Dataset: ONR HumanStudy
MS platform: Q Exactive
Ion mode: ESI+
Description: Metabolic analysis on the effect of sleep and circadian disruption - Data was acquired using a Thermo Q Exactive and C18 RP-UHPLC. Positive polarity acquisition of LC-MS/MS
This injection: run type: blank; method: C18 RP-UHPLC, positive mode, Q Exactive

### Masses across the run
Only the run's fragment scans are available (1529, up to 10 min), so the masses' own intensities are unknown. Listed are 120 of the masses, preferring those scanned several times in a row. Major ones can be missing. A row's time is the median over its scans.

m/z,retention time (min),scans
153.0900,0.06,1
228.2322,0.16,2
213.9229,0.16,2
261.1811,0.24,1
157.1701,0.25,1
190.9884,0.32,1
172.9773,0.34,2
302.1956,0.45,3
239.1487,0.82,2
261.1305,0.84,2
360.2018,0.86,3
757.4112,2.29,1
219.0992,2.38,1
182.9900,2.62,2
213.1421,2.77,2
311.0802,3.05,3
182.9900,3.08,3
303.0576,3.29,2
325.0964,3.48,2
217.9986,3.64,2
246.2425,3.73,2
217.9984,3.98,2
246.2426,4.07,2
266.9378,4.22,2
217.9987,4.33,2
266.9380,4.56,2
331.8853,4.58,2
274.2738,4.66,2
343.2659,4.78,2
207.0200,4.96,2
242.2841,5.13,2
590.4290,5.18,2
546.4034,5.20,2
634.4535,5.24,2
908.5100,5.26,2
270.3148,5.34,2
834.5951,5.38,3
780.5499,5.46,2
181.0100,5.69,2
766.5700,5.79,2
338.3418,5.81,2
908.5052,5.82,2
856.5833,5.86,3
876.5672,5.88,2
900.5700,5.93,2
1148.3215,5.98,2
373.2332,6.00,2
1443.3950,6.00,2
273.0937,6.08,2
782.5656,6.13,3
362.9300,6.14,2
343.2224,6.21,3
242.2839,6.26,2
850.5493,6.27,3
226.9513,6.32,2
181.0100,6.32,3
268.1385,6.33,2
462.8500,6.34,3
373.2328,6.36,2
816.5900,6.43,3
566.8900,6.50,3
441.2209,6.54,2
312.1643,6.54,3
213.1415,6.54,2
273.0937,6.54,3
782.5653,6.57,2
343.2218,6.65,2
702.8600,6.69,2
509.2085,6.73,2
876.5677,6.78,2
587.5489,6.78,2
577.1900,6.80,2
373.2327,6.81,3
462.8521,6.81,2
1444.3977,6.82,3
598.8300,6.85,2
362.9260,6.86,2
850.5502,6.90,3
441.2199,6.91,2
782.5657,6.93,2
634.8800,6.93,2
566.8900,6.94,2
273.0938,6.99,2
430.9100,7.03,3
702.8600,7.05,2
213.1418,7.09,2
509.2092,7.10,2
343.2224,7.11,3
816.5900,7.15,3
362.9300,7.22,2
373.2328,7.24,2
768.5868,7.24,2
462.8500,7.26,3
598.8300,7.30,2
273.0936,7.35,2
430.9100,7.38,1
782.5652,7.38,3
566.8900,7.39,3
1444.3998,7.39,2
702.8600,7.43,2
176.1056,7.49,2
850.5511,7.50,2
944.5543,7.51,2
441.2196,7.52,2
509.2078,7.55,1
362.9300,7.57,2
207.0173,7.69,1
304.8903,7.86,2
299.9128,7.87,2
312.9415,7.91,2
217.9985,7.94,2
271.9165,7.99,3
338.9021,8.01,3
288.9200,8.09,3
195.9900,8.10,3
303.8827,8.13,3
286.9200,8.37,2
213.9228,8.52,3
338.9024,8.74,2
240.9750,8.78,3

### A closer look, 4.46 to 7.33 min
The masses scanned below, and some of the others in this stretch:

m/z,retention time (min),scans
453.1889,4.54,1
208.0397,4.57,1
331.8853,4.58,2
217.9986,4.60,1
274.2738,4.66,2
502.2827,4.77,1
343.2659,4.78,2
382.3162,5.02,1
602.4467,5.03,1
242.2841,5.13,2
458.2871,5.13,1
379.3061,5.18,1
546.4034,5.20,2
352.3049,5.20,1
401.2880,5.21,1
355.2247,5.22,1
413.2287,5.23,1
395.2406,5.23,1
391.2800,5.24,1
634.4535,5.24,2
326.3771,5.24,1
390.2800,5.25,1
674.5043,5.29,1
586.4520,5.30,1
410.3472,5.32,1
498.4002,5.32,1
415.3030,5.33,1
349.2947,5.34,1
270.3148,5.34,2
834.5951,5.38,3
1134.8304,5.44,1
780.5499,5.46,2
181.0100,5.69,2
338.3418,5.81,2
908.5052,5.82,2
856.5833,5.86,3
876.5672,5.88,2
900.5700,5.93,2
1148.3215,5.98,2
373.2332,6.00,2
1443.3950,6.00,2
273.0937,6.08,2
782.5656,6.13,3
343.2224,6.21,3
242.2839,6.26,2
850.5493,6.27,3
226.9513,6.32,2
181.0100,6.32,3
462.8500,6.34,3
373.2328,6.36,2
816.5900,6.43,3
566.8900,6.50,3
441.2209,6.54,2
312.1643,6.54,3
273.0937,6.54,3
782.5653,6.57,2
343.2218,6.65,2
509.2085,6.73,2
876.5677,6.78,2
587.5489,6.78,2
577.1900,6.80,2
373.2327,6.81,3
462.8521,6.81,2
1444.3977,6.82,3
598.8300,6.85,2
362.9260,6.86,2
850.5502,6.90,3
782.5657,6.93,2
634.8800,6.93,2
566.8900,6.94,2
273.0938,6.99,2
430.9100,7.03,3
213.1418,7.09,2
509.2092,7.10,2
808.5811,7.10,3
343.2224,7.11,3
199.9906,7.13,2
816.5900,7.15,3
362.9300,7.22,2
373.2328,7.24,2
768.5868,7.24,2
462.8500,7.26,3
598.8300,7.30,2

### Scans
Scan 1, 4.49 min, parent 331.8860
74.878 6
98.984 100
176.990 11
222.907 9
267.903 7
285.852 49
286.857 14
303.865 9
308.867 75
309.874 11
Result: Likely inorganic or metal-containing ion.

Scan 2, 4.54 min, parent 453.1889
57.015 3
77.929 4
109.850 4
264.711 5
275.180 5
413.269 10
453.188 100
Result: The ion is C24H30NaO7+. Another ion of the same compound would help confirm this.

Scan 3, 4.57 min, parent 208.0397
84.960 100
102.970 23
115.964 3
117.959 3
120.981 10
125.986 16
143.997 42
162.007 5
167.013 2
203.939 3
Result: Likely calcium adduct ion: CaC7H10N3O2+.

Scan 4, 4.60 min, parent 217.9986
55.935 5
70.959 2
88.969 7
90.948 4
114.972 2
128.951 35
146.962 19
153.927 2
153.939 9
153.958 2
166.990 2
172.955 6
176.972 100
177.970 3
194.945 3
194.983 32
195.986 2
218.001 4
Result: Likely inorganic or metal-containing ion.

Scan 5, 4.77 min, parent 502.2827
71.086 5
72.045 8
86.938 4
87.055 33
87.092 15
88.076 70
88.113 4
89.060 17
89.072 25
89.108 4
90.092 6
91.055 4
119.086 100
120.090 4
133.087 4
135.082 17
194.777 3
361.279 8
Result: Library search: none. No confident formula.

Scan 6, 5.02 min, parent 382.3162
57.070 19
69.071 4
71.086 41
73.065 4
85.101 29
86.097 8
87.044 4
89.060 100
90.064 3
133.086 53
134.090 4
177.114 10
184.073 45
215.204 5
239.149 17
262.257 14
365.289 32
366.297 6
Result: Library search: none. No confident formula. Neutral losses: NH3 to 365.289.

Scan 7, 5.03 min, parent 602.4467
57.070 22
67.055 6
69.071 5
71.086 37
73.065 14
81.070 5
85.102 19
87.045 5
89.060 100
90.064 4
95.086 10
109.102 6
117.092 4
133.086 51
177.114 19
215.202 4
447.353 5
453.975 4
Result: [M+NH4]+ of C29H60O11; best candidate, uncertain: CCCCCCCCCOCCOCCOCCOCCOCCOCCOCCOCCOCCOCCO. Likely class: Organooxygen compounds.
Peak assignments: 57.070: C4H9+; 67.055: C5H7+; 69.071: C5H9+; 71.086: C5H11+; 73.065: C4H9O+; 81.070: C6H9+; 85.102: C6H13+; 87.045: C4H7O2+; 89.060: C4H9O2+; 95.086: C7H11+; 109.102: C8H13+; 133.086: C6H13O3+; 177.114: C11H15NO+•; 215.202: C13H27O2+
Chance of each structure for C29H60O11 [M+NH4]+: CCCCCCCCCOCCOCCOCCOCCOCCOCCOCCOCCOCCOCCO, p=58%; not listed, p=42%

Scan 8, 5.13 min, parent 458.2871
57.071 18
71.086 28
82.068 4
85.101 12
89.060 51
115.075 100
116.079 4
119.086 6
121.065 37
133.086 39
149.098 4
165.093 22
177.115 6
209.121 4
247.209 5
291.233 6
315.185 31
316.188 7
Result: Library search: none. No confident formula.

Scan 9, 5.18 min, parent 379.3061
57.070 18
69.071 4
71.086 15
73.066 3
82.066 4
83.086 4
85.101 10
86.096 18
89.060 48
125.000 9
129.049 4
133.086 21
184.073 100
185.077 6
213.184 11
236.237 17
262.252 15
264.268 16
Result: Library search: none. No confident formula.

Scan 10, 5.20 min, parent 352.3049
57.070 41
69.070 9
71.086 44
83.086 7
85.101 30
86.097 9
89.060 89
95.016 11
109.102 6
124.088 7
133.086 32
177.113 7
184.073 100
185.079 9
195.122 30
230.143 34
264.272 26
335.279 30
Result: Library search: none. No confident formula. Neutral losses: NH3 to 335.279.

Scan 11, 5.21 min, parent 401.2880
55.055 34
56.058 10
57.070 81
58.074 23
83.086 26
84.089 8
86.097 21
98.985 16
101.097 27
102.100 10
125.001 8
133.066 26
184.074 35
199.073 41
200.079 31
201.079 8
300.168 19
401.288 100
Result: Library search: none. No confident formula.

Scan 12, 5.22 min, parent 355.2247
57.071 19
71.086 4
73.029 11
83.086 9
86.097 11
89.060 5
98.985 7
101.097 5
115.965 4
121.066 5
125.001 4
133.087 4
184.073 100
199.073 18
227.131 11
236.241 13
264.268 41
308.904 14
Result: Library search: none. No confident formula.

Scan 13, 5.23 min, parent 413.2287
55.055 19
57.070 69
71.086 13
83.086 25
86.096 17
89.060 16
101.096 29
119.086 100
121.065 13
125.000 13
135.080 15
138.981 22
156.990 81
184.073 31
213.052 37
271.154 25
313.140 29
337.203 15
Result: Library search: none. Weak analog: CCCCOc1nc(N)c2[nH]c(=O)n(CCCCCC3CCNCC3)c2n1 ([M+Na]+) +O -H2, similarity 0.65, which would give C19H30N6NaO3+. No confident formula.

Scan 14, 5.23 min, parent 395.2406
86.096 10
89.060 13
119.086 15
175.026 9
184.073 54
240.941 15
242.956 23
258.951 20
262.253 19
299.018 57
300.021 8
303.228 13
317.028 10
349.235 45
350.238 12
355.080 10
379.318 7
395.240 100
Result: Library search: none. No confident formula. Neutral losses: CH2O2 to 349.235.

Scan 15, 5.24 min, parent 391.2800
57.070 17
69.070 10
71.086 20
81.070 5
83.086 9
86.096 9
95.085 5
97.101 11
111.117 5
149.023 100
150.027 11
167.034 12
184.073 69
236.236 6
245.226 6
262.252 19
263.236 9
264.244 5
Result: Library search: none. No confident formula.

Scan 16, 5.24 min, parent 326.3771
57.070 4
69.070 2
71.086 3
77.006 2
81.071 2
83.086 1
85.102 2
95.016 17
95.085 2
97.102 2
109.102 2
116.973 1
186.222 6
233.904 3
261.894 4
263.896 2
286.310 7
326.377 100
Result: Tentative composition C22H48N+. The call may need more than this one scan.

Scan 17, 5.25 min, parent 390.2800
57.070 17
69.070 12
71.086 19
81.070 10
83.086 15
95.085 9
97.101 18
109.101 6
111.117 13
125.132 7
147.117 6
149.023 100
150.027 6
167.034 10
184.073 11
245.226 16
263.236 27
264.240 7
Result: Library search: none. No confident formula.

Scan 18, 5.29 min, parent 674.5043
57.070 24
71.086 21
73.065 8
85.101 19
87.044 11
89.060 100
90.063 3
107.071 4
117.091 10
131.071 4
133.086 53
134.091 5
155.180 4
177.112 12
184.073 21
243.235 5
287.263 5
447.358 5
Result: Tentatively CCCCCCCCCCCOCCOCCOCCOCCOCCOCCOCCOCCOCCOCCOCCO or a related isomer (C33H68O12, [M+NH4]+). Likely class: Organooxygen compounds.
Peak assignments: 57.070: C4H9+; 71.086: C5H11+; 73.065: C4H9O+; 85.101: C6H13+; 87.044: C4H7O2+; 89.060: C4H9O2+; 107.071: C4H11O3+; 117.091: C6H13O2+; 133.086: C6H13O3+; 177.112: C8H17O4+

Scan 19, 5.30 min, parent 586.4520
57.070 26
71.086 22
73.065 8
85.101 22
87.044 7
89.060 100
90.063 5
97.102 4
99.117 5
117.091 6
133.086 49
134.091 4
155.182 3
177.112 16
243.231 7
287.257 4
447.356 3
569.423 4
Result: Tentatively CCCCCCCCCCCOCCOCCOCCOCCOCCOCCOCCOCCOCCO or a related isomer (C29H60O10, [M+NH4]+). Likely class: Organooxygen compounds.
Peak assignments: 57.070: C4H9+; 71.086: C5H11+; 73.065: C4H9O+; 85.101: C6H13+; 87.044: C4H7O2+; 89.060: C4H9O2+; 99.117: C7H15+; 117.091: C6H13O2+; 133.086: C6H13O3+; 177.112: C8H17O4+; 243.231: C15H31O2+

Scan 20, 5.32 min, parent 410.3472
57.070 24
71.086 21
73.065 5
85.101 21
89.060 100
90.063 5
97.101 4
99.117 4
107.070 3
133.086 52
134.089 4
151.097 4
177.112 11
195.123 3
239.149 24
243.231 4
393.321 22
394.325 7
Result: Tentatively 2-[2-[2-[2-(2-undecoxyethoxy)ethoxy]ethoxy]ethoxy]ethanol, CCCCCCCCCCCOCCOCCOCCOCCOCCO or a related isomer (C21H44O6, [M+NH4]+). Likely class: Organooxygen compounds.
Peak assignments: 57.070: C4H9+; 71.086: C5H11+; 73.065: C4H9O+; 85.101: C6H13+; 99.117: C7H15+; 151.097: C6H15O4+; 239.149: C10H23O6+; 393.321: C21H45O6+

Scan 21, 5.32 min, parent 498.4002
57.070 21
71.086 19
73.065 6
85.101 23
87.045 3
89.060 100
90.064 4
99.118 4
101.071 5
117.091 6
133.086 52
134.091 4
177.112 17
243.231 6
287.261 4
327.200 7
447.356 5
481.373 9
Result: Tentatively CCCCCCCCCCCOCCOCCOCCOCCOCCOCCOCCO or a related isomer (C25H52O8, [M+NH4]+). Likely class: Organooxygen compounds.
Peak assignments: 57.070: C4H9+; 71.086: C5H11+; 73.065: C4H9O+; 85.101: C6H13+; 89.060: C4H9O2+; 117.091: C6H13O2+; 133.086: C6H13O3+; 177.112: C8H17O4+; 243.231: C15H31O2+; 327.200: C14H31O8+; 481.373: C25H53O8+

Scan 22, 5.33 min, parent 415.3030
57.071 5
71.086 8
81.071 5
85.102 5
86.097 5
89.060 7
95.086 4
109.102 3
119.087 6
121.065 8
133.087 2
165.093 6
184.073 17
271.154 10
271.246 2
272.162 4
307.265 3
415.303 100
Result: Elutes with scan 20, and together they fit one molecule, C21H44O6, as [M+NH4]+ there and [M+Na]+ here. Going by this scan only: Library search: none. No confident formula.

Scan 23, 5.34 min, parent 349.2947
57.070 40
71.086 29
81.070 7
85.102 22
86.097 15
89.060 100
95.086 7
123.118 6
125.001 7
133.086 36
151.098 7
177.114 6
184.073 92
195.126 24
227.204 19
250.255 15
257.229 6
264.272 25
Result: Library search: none. No confident formula.

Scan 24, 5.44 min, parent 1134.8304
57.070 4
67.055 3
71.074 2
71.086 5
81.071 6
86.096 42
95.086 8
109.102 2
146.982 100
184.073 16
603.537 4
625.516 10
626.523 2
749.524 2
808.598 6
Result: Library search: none. No confident formula.

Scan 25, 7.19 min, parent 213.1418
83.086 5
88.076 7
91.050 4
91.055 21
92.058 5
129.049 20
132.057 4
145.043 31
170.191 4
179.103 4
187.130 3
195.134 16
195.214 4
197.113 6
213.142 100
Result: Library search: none. No confident formula.

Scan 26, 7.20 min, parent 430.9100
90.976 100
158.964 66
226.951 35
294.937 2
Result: Likely salt cluster ion.

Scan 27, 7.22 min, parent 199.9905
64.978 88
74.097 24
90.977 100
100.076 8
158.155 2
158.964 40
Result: Likely inorganic or metal-containing ion.

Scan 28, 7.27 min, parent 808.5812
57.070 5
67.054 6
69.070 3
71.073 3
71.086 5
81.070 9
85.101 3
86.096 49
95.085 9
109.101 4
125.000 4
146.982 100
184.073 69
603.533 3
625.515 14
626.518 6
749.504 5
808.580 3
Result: C44H84NNaO8P+; most likely C44H84NO8P as [M+Na]+. No structure assigned. Likely class: Glycerophospholipids.
Peak assignments: 57.070: C4H9+; 67.054: C5H7+; 71.086: C5H11+; 81.070: C6H9+; 86.096: C5H12N+; 95.085: C7H11+; 109.101: C8H13+; 146.982: C2H5NaO4P+; 749.504: C41H75NaO8P+; 808.580: precursor

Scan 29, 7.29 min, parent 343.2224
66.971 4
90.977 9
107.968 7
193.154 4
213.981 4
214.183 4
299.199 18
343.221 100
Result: Tentative composition C20H32NaO3+. This scan alone may not settle the call.

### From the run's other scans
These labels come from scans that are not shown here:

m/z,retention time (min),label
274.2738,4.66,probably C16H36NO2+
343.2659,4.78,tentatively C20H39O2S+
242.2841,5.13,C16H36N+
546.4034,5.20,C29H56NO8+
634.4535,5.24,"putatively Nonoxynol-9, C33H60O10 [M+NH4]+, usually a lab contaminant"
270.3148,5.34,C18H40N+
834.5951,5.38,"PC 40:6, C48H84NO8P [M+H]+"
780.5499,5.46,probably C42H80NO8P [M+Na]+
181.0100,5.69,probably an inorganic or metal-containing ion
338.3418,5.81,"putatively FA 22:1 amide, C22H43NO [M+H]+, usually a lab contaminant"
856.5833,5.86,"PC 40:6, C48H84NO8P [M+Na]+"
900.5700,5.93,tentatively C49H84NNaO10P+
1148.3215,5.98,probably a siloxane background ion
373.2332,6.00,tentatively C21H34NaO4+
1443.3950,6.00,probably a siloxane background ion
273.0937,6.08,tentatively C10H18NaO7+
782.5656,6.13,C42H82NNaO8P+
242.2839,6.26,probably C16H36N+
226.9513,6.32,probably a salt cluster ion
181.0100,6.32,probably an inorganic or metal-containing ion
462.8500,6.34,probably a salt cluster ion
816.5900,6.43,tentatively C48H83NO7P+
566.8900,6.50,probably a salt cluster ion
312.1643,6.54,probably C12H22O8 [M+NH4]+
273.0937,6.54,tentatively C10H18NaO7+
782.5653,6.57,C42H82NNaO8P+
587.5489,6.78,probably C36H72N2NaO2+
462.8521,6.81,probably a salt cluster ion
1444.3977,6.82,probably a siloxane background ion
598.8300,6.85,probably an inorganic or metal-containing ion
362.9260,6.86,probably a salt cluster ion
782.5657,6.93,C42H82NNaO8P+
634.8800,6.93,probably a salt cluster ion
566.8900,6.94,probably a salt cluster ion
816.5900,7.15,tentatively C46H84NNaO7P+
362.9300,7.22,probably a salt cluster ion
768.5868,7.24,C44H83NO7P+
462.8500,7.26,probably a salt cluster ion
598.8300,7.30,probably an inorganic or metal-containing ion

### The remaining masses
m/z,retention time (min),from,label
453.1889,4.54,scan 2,probably C24H30NaO7+
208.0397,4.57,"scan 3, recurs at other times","probably a calcium adduct ion (perhaps background, or a peak's tail)"
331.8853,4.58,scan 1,probably an inorganic or metal-containing ion
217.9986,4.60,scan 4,probably an inorganic or metal-containing ion
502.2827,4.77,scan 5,unlabelled
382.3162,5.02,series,"likely a PEG-type polymer or detergent, in a series with steps of C2H4O"
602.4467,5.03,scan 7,"tentatively CCCCCCCCCOCCOCCOCCOCCOCCOCCOCCOCCOCCOCCO, C29H60O11 [M+NH4]+, usually a lab contaminant"
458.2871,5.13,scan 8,unlabelled
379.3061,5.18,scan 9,unlabelled
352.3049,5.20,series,"likely a PEG-type polymer or detergent, in a series with steps of C2H4O"
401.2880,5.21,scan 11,unlabelled
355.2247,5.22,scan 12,unlabelled
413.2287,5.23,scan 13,unlabelled
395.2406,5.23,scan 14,unlabelled
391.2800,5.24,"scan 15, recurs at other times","unlabelled (perhaps background, or a peak's tail)"
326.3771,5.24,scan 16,tentatively C22H48N+
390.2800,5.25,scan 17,unlabelled
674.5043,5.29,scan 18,"tentatively CCCCCCCCCCCOCCOCCOCCOCCOCCOCCOCCOCCOCCOCCOCCO or an isomer, C33H68O12 [M+NH4]+, usually a lab contaminant"
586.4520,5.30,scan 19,"tentatively CCCCCCCCCCCOCCOCCOCCOCCOCCOCCOCCOCCOCCO or an isomer, C29H60O10 [M+NH4]+, usually a lab contaminant"
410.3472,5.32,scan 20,"tentatively 2-[2-[2-[2-(2-undecoxyethoxy)ethoxy]ethoxy]ethoxy]ethanol or an isomer, C21H44O6 [M+NH4]+, usually a lab contaminant"
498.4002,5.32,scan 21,"tentatively CCCCCCCCCCCOCCOCCOCCOCCOCCOCCOCCO or an isomer, C25H52O8 [M+NH4]+, usually a lab contaminant"
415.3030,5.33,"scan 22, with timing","probably [M+Na]+ of the molecule that gives 410.3472 (C21H44O6), usually a lab contaminant"
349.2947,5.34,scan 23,unlabelled
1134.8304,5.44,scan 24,unlabelled
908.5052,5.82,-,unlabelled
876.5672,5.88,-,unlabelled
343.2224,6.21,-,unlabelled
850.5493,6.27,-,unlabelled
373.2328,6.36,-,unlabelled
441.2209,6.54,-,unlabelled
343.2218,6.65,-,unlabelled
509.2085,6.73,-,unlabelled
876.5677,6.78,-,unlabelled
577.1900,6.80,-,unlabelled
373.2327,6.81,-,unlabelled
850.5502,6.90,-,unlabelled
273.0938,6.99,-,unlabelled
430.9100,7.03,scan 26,probably a salt cluster ion
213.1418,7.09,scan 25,unlabelled
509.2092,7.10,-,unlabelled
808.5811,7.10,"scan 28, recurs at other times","probably C44H84NO8P [M+Na]+ (perhaps background, or a peak's tail)"
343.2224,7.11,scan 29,tentatively C20H32NaO3+
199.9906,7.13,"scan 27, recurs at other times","probably an inorganic or metal-containing ion (perhaps background, or a peak's tail)"
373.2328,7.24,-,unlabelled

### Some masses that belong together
- At 5.32 min, 2 masses probably come from one molecule, tentatively 2-[2-[2-[2-(2-undecoxyethoxy)ethoxy]ethoxy]ethoxy]ethanol or an isomer (C21H44O6), usually a lab contaminant: 410.3472 [M+NH4]+ and 415.3030 [M+Na]+.